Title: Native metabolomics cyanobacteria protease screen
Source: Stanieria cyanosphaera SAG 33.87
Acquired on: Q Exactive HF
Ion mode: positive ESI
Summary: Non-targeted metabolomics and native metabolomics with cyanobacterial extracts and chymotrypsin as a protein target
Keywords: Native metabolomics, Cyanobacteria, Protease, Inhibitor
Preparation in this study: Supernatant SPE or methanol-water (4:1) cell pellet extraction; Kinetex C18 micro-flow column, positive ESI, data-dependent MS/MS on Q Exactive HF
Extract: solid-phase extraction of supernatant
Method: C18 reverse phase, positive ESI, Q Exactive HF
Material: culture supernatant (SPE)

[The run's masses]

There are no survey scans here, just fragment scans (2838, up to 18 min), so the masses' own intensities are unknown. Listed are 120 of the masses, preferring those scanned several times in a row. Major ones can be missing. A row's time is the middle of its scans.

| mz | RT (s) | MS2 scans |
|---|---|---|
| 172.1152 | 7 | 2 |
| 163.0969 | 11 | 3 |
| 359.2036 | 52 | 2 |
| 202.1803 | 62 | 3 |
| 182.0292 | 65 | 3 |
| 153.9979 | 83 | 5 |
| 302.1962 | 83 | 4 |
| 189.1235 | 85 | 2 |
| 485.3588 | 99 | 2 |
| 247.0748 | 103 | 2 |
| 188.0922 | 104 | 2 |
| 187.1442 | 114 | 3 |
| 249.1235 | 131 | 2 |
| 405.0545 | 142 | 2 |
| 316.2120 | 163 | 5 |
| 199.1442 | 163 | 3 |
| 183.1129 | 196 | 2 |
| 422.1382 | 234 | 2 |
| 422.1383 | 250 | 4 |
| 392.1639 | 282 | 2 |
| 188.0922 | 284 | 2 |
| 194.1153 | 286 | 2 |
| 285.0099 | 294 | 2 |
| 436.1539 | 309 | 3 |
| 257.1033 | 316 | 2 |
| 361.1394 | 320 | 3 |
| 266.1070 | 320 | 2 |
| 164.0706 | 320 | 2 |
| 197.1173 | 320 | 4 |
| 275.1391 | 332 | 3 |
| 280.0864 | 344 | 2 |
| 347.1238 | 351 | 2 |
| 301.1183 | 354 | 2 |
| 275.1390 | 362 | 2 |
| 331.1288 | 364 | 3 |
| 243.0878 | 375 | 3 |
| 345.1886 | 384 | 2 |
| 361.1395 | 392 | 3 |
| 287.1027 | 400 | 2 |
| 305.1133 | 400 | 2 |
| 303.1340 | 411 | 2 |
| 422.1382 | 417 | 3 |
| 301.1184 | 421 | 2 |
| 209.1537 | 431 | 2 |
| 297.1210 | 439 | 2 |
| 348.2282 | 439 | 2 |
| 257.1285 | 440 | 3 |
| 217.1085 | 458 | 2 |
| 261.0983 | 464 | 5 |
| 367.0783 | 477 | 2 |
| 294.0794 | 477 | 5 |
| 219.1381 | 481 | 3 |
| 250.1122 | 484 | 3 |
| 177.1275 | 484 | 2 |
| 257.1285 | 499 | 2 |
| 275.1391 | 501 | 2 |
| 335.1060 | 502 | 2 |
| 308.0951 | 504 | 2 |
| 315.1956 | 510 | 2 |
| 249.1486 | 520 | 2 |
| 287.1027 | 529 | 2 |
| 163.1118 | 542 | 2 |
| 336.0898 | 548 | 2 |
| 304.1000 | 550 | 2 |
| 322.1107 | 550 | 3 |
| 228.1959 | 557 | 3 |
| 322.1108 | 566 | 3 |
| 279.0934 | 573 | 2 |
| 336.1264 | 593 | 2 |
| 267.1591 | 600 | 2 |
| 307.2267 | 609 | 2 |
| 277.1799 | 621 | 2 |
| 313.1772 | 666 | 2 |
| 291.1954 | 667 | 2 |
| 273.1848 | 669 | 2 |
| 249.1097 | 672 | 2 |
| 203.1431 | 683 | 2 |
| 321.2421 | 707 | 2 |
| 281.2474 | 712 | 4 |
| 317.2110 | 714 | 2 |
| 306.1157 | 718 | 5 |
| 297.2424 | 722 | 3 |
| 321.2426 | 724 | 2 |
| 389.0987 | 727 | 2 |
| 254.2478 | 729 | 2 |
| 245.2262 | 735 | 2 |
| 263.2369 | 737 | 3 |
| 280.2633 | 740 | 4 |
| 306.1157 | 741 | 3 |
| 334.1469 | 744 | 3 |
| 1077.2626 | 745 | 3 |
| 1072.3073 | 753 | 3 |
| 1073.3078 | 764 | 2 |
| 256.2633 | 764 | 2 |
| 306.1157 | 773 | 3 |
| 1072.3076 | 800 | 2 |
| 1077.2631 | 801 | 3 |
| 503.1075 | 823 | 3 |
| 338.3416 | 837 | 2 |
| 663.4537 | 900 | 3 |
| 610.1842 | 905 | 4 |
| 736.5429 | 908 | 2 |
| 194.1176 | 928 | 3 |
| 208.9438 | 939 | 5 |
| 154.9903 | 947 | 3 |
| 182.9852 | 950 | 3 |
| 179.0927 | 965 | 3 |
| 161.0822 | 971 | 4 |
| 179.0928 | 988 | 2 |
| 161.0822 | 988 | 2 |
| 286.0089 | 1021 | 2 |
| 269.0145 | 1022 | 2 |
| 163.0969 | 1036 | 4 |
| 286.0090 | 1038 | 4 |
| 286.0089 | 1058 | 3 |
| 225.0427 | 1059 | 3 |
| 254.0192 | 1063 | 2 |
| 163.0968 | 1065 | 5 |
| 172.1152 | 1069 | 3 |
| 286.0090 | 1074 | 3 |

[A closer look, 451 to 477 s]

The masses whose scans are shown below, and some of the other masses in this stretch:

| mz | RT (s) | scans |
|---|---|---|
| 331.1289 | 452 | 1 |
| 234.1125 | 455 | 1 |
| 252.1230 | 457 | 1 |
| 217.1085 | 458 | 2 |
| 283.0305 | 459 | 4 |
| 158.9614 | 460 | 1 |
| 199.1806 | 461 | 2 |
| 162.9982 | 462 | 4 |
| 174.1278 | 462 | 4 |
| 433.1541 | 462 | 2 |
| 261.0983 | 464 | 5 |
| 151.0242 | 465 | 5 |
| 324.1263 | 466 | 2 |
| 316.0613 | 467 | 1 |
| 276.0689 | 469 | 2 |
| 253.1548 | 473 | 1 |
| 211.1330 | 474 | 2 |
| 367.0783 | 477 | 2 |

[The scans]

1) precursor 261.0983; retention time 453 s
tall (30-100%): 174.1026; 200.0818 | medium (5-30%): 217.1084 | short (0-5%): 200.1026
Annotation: Likely formula C12H12N4O3 ([M+H]+, ion C12H13N4O3+).
Fragment ions:
217.1084 C11H13N4O+ (loss of CO2)
200.0818 C11H10N3O+ (loss of CH3NO2)
174.1026 C10H12N3+ (loss of C2HNO3)

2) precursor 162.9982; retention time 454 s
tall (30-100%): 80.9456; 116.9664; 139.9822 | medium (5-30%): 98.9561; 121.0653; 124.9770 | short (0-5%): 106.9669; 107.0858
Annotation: Reads as inorganic or metal-containing ion.

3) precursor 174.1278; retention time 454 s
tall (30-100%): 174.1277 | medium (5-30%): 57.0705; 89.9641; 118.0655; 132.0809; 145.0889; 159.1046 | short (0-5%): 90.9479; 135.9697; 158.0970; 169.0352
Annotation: Tentatively 2,2,4-Trimethyl-1,2-dihydroquinoline, CC1=CC(C)(C)Nc2ccccc21 (C12H15N, [M+H]+).
Structure candidates for C12H15N [M+H]+, most likely first:
2,2,4-Trimethyl-1,2-dihydroquinoline, CC1=CC(C)(C)Nc2ccccc21 (0.63)
3-tert-butyl-1H-indole, CC(C)(C)c1c[nH]c2ccccc12 (0.06)
2-tert-butyl-3H-indole, CC(C)(C)C1=Nc2ccccc2C1 (0.04)
other (0.27)
Fragment ions:
174.1277 C12H16N+ (precursor)
159.1046 C11H13N+•
158.0970 C11H12N+ (loss of CH4)
145.0889 C10H11N+•
132.0809 C9H10N+ (loss of C3H6)
118.0655 C8H8N+ (loss of C4H8)
57.0705 C4H9+

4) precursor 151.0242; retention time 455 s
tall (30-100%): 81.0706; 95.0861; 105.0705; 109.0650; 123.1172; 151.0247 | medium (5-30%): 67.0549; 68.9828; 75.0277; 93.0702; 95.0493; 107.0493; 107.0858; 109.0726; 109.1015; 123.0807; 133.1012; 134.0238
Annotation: Best ion formula, uncertain: C4H7O6+. Possibly formed in the source. Some main peaks are unassigned, so the spectrum may be mixed.

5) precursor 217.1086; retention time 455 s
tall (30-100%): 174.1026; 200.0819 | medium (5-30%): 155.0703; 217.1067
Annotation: Ion formula C11H13N4O+; adduct and structure open.
Fragment ions:
217.1067 C11H13N4O+ (precursor)
200.0819 C11H10N3O+ (loss of NH3)
174.1026 C10H12N3+ (loss of HNCO)

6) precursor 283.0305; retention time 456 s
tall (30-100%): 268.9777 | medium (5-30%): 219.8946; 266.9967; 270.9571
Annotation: Reads as inorganic or metal-containing ion.

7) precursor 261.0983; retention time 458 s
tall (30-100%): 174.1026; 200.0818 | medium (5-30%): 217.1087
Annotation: Likely formula C12H12N4O3 ([M+H]+, ion C12H13N4O3+).
Fragment ions:
217.1087 C11H13N4O+ (loss of CO2)
200.0818 C11H10N3O+ (loss of CH3NO2)
174.1026 C10H12N3+ (loss of C2HNO3)

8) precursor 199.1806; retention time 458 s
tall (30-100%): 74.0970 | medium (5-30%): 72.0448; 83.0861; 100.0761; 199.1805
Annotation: Likely formula C11H22N2O ([M+H]+, ion C11H23N2O+). Class: Organic carbonic acids and derivatives.
Structure candidates for C11H22N2O [M+H]+, most likely first:
3-cyclohexyl-1,1-diethylurea, CCN(CC)C(=O)NC1CCCCC1 (0.20)
other (0.80)
Fragment ions:
199.1805 C11H23N2O+ (precursor)
100.0761 C5H10NO+ (loss of C6H13N)
83.0861 C6H11+
74.0970 C4H12N+
72.0448 C3H6NO+

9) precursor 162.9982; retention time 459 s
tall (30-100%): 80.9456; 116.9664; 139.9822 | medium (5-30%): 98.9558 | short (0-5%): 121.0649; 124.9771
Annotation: Reads as inorganic or metal-containing ion.

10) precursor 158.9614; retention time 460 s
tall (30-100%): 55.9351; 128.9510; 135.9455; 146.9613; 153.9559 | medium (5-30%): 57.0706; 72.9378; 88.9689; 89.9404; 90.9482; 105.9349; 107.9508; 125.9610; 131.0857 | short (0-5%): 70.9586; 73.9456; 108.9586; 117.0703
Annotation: Reads as salt cluster ion.

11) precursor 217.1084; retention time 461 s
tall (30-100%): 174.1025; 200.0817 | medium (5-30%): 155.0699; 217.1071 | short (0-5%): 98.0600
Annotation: Ion formula C11H13N4O+; adduct and structure open.
Fragment ions:
217.1071 C11H13N4O+ (precursor)
200.0817 C11H10N3O+ (loss of NH3)
174.1025 C10H12N3+ (loss of HNCO)
98.0600 C5H8NO+

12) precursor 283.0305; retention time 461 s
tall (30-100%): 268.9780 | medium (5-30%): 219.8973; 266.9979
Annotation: Reads as inorganic or metal-containing ion. This scan alone may not settle the call.

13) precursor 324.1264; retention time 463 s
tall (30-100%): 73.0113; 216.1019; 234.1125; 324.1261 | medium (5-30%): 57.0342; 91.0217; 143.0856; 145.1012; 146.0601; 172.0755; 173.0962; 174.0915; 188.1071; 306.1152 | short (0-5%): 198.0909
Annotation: Best ion formula, uncertain: C16H22NO4S+.
Fragment ions:
324.1261 C16H22NO4S+ (precursor)
234.1125 C13H16NO3+ (loss of C3H6OS)
216.1019 C13H14NO2+
198.0909 C13H12NO+
188.1071 C12H14NO+
174.0915 C11H12NO+
173.0962 C12H13O+
172.0755 C11H10NO+
146.0601 C9H8NO+
145.1012 C11H13+
143.0856 C11H11+
91.0217 C3H7OS+
73.0113 C3H5S+
57.0342 C3H5O+

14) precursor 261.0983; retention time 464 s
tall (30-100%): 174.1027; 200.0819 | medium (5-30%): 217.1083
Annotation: Likely formula C12H12N4O3 ([M+H]+, ion C12H13N4O3+).
Fragment ions:
217.1083 C11H13N4O+ (loss of CO2)
200.0819 C11H10N3O+ (loss of CH3NO2)
174.1027 C10H12N3+ (loss of C2HNO3)

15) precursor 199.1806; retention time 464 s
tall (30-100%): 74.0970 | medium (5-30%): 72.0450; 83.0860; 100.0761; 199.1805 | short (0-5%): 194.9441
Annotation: Likely formula C11H22N2O ([M+H]+, ion C11H23N2O+). Class: Organic carbonic acids and derivatives.
Structure candidates for C11H22N2O [M+H]+, most likely first:
3-cyclohexyl-1,1-diethylurea, CCN(CC)C(=O)NC1CCCCC1 (0.20)
other (0.80)
Fragment ions:
199.1805 C11H23N2O+ (precursor)
100.0761 C5H10NO+ (loss of C6H13N)
83.0860 C6H11+
74.0970 C4H12N+
72.0450 C3H6NO+

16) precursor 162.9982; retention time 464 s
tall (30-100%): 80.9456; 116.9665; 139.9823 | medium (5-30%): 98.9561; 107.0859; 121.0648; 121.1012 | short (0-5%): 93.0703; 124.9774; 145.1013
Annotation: Reads as inorganic or metal-containing ion.

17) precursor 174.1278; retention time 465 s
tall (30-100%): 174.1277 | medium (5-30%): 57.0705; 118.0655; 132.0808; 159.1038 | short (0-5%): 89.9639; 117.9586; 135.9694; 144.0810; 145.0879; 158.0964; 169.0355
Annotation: Tentatively 2,2,4-Trimethyl-1,2-dihydroquinoline, CC1=CC(C)(C)Nc2ccccc21 (C12H15N, [M+H]+).
Structure candidates for C12H15N [M+H]+, most likely first:
2,2,4-Trimethyl-1,2-dihydroquinoline, CC1=CC(C)(C)Nc2ccccc21 (0.64)
3-tert-butyl-1H-indole, CC(C)(C)c1c[nH]c2ccccc12 (0.06)
2-tert-butyl-3H-indole, CC(C)(C)C1=Nc2ccccc2C1 (0.04)
other (0.26)
Fragment ions:
174.1277 C12H16N+ (precursor)
159.1038 C11H13N+•
158.0964 C11H12N+ (loss of CH4)
144.0810 C10H10N+ (loss of C2H6)
132.0808 C9H10N+ (loss of C3H6)
118.0655 C8H8N+ (loss of C4H8)
57.0705 C4H9+

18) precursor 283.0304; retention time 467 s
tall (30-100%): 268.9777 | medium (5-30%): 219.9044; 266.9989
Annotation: Reads as inorganic or metal-containing ion.

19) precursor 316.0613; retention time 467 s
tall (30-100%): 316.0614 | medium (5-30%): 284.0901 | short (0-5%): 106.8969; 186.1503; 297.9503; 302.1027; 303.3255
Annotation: Ion formula C14H15NNaO4S+; adduct and structure open. This ion alone may not settle the call.

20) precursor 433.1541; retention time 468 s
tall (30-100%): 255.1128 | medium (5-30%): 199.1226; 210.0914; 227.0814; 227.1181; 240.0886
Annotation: Candidate ion formulas, none certain: C20H25N4O5S+, score 0.74. If right, neutral C20H24N4O5S, [M+H]+.

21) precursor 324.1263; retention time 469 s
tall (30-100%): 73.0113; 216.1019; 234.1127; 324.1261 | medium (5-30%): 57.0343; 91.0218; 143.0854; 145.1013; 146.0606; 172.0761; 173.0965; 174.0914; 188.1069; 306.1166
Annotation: Best ion formula, uncertain: C16H22NO4S+.
Fragment ions:
324.1261 C16H22NO4S+ (precursor)
306.1166 C16H20NO3S+ (loss of H2O)
234.1127 C13H16NO3+ (loss of C3H6OS)
216.1019 C13H14NO2+
188.1069 C12H14NO+
174.0914 C11H12NO+
173.0965 C12H13O+
172.0761 C11H10NO+
146.0606 C9H8NO+
145.1013 C11H13+
143.0854 C11H11+
91.0218 C3H7OS+
73.0113 C3H5S+
57.0343 C3H5O+

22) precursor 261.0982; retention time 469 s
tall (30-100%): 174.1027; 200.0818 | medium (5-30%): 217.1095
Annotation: Likely formula C12H12N4O3 ([M+H]+, ion C12H13N4O3+).
Fragment ions:
217.1095 C11H13N4O+ (loss of CO2)
200.0818 C11H10N3O+ (loss of CH3NO2)
174.1027 C10H12N3+ (loss of C2HNO3)

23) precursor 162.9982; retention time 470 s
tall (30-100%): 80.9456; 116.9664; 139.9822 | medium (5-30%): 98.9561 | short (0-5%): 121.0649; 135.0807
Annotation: Reads as inorganic or metal-containing ion.

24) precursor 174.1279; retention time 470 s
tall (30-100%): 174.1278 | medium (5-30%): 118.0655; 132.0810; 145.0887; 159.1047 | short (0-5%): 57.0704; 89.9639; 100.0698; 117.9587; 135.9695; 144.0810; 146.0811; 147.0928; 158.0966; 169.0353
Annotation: Tentatively 2,2,4-Trimethyl-1,2-dihydroquinoline, CC1=CC(C)(C)Nc2ccccc21 (C12H15N, [M+H]+).
Structure candidates for C12H15N [M+H]+, most likely first:
2,2,4-Trimethyl-1,2-dihydroquinoline, CC1=CC(C)(C)Nc2ccccc21 (0.63)
3-tert-butyl-1H-indole, CC(C)(C)c1c[nH]c2ccccc12 (0.06)
2-tert-butyl-3H-indole, CC(C)(C)C1=Nc2ccccc2C1 (0.04)
other (0.27)
Fragment ions:
174.1278 C12H16N+ (precursor)
159.1047 C11H13N+•
158.0966 C11H12N+ (loss of CH4)
145.0887 C10H11N+•
144.0810 C10H10N+ (loss of C2H6)
132.0810 C9H10N+ (loss of C3H6)
118.0655 C8H8N+ (loss of C4H8)
57.0704 C4H9+

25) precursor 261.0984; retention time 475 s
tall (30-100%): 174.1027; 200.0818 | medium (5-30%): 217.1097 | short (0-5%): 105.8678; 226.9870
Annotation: Likely formula C12H12N4O3 ([M+H]+, ion C12H13N4O3+).
Fragment ions:
217.1097 C11H13N4O+ (loss of CO2)
200.0818 C11H10N3O+ (loss of CH3NO2)
174.1027 C10H12N3+ (loss of C2HNO3)

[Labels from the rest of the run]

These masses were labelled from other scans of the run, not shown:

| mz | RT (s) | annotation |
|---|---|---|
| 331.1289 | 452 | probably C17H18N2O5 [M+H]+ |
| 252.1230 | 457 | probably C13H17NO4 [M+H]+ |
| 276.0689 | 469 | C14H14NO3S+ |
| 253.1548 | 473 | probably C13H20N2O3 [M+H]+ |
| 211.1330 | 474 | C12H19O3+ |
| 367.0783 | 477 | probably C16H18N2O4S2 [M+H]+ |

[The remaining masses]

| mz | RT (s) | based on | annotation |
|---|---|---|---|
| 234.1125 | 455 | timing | probably [M+H-H2O]+ of the molecule that gives 252.1230 (C13H17NO4) |
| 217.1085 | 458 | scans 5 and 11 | C11H13N4O+ |
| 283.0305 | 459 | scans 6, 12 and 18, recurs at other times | probably an inorganic or metal-containing ion (perhaps background, or a peak's tail) |
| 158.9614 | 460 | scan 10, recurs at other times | probably a salt cluster ion (perhaps background, or a peak's tail) |
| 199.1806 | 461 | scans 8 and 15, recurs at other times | probably C11H22N2O [M+H]+ (perhaps background, or a peak's tail) |
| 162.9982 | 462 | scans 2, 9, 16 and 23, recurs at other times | probably an inorganic or metal-containing ion (perhaps background, or a peak's tail) |
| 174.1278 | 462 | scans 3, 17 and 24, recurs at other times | tentatively 2,2,4-Trimethyl-1,2-dihydroquinoline, C12H15N [M+H]+, usually a lab contaminant (perhaps background, or a peak's tail) |
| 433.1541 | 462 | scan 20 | no label |
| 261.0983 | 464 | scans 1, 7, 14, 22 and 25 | probably C12H12N4O3 [M+H]+ |
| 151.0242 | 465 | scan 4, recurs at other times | tentatively C4H7O6+ (the spectrum may be mixed) (perhaps background, or a peak's tail) |
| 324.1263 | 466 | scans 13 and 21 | tentatively C16H22NO4S+ |
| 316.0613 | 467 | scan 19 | probably C14H15NNaO4S+ |

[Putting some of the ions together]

- At 457 s, 2 masses probably come from one molecule, C13H17NO4: 252.1230 [M+H]+ and 234.1125 [M+H-H2O]+.